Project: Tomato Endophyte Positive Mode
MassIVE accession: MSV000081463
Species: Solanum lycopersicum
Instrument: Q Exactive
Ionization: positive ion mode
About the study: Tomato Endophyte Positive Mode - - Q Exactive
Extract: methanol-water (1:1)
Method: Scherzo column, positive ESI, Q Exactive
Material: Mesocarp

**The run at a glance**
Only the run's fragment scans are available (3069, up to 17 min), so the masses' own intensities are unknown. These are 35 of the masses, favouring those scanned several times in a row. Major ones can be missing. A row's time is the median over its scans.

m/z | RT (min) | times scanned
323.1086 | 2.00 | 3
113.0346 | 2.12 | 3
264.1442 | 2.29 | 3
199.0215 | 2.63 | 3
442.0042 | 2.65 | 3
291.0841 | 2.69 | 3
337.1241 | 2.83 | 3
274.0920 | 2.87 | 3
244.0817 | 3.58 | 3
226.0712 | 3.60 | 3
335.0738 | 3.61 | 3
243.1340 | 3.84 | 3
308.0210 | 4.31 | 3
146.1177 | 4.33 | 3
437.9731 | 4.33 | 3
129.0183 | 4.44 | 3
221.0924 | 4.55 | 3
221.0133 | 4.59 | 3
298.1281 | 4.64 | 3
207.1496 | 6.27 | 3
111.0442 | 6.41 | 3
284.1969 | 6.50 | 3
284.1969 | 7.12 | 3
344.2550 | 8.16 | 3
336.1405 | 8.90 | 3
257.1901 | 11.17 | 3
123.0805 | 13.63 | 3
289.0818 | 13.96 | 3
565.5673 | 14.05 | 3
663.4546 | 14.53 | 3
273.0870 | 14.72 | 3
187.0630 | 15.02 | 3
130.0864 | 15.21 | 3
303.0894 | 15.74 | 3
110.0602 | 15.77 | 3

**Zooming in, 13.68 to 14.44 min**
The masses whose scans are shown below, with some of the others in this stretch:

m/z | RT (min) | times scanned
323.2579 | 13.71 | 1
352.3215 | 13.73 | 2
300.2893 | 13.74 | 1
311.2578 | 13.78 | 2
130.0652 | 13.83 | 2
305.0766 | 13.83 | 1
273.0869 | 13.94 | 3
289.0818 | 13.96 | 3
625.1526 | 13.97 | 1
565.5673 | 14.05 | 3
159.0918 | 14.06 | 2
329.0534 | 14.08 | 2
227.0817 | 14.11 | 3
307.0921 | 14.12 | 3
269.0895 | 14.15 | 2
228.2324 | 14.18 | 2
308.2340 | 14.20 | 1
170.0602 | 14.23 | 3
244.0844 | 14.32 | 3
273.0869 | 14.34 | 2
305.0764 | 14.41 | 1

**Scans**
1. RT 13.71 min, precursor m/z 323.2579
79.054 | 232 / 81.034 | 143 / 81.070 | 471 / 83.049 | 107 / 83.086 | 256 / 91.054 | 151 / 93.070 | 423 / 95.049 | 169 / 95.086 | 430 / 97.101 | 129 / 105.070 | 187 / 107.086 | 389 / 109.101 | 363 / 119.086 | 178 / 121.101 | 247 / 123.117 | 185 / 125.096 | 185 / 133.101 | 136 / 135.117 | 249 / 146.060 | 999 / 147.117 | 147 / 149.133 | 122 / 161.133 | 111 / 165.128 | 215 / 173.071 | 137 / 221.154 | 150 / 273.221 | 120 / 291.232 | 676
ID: C20H35O3+; most likely C20H34O3 as [M+H]+. No structure assigned.
Chance of each structure for C20H34O3 [M+H]+: 6% CCCCCCc1ccc(CCCCCCCCC(=O)OC)o1 (in silico) | 94% other
Peaks: 79.054 C6H7+ | 81.034 C5H5O+ | 81.070 C6H9+ | 83.049 C5H7O+ | 83.086 C6H11+ | 91.054 C7H7+ | 93.070 C7H9+ | 95.049 C6H7O+ | 95.086 C7H11+ | 97.101 C7H13+ | 105.070 C8H9+ | 107.086 C8H11+ | 109.101 C8H13+ | 119.086 C9H11+ | 121.101 C9H13+ | 123.117 C9H15+ | 125.096 C8H13O+ | 133.101 C10H13+ | 135.117 C10H15+ | 147.117 C11H15+ | 149.133 C11H17+ | 161.133 C12H17+ | 165.128 C11H17O+ | 221.154 C14H21O2+ | 273.221 C19H29O+ | 291.232 C19H31O2+ (CH4O lost)

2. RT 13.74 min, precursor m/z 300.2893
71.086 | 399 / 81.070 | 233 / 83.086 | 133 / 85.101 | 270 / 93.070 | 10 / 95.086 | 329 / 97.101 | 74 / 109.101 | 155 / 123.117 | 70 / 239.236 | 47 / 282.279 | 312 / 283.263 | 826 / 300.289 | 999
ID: Likely Palmitoylethanolamide, CCCCCCCCCCCCCCCC(=O)NCCO or a close isomer (C18H37NO2, [M+H]+).
Peaks: 71.086 C5H11+ | 81.070 C6H9+ | 83.086 C6H11+ | 85.101 C6H13+ | 95.086 C7H11+ | 97.101 C7H13+ | 109.101 C8H13+ | 123.117 C9H15+ | 239.236 C16H31O+ (C2H7NO lost) | 282.279 C18H36NO+ (H2O lost) | 283.263 C18H35O2+ (NH3 lost) | 300.289 precursor

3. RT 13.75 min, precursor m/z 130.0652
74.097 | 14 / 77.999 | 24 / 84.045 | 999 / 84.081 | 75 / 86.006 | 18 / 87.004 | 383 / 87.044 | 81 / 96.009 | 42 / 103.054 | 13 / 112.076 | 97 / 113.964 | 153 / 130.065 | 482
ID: The ion is C9H8N+. Possibly formed in the source. Much of the strong signal is not assigned to this ion.

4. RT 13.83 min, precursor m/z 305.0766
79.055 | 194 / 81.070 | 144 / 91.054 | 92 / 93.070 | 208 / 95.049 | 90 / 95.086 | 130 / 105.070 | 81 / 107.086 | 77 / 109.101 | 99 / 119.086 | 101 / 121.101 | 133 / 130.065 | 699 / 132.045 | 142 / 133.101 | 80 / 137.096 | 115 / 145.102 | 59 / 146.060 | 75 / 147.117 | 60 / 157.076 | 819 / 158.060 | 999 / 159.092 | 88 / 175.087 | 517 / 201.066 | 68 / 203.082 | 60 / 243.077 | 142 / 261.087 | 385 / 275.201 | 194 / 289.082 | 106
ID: Neutral losses: CO2 to 261.087. Formula candidates: C14H13N2O6+ 0.60. If right, neutral C14H12N2O6, [M+H]+. If C14H13N2O6+: fragment formulas: 261.087 C13H13N2O4+, 243.077 C13H11N2O3+, 203.082 C11H11N2O2+, 201.066 C11H9N2O2+, 175.087 C10H11N2O+, 159.092 C10H11N2+, 158.060 C10H8NO+, 157.076 C10H9N2+, 146.060 C9H8NO+, 145.102 C11H13+, 132.045 C8H6NO+, 130.065 C9H8N+, 105.070 C8H9+, 95.049 C6H7O+, 93.070 C7H9+, 91.054 C7H7+, 81.070 C6H9+, 79.055 C6H7+.

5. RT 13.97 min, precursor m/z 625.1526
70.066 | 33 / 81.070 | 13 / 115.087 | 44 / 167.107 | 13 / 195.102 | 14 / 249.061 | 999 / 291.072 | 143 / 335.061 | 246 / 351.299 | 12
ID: Formula candidates: C26H29N2O16+ 0.14.

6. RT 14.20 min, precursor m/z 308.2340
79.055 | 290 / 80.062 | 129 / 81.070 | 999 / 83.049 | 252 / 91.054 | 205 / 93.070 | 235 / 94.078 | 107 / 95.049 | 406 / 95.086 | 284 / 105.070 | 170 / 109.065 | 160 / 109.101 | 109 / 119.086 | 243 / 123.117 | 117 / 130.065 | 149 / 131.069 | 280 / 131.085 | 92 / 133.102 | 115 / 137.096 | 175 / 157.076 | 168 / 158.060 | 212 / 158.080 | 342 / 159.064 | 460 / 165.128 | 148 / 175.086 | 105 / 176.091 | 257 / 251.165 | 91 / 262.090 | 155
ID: Small ions: 165.128 C11H17O+, 137.096 C9H13O+, 133.102 C10H13+, 131.085 C10H11+, 130.065 C9H8N+, 123.117 C9H15+, 119.086 C9H11+, 109.101 C8H13+, 109.065 C7H9O+, 105.070 C8H9+, 95.086 C7H11+, 95.049 C6H7O+, 93.070 C7H9+, 91.054 C7H7+, 83.049 C5H7O+, 81.070 C6H9+, 79.055 C6H7+. Possible markers: 91.054 (benzyl or tropylium).

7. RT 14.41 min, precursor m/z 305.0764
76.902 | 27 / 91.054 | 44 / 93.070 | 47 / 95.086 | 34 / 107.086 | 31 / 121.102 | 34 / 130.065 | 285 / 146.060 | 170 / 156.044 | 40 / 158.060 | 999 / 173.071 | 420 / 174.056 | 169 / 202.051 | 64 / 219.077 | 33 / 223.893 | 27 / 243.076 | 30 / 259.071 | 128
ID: C14H13N2O6+; most likely C14H12N2O6 as [M+H]+. No structure assigned.
Peaks: 91.054 C7H7+ | 93.070 C7H9+ | 130.065 C9H8N+ | 146.060 C9H8NO+ | 156.044 C10H6NO+ | 158.060 C10H8NO+ | 173.071 C10H9N2O+ | 174.056 C10H8NO2+ | 202.051 C11H8NO3+ | 259.071 C13H11N2O4+ (CH2O2 lost)

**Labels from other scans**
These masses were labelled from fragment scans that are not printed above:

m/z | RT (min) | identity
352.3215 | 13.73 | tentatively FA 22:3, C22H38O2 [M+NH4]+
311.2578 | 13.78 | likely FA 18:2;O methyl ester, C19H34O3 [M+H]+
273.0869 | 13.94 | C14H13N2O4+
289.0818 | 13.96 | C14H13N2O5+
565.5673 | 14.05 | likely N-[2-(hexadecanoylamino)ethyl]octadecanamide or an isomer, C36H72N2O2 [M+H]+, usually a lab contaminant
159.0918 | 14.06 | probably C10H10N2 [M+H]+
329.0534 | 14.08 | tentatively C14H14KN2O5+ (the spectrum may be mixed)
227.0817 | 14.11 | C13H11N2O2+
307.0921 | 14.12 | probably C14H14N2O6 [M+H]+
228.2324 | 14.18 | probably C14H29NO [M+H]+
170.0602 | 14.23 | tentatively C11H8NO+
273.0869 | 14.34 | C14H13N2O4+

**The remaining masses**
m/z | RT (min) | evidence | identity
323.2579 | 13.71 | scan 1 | probably C20H34O3 [M+H]+
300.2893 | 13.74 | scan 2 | likely Palmitoylethanolamide or an isomer, C18H37NO2 [M+H]+
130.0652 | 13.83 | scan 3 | probably C9H8N+ (the spectrum may be mixed)
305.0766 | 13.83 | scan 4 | no label
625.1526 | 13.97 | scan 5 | no label
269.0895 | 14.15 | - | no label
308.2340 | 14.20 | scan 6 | no label
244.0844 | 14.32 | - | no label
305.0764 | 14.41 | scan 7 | probably C14H12N2O6 [M+H]+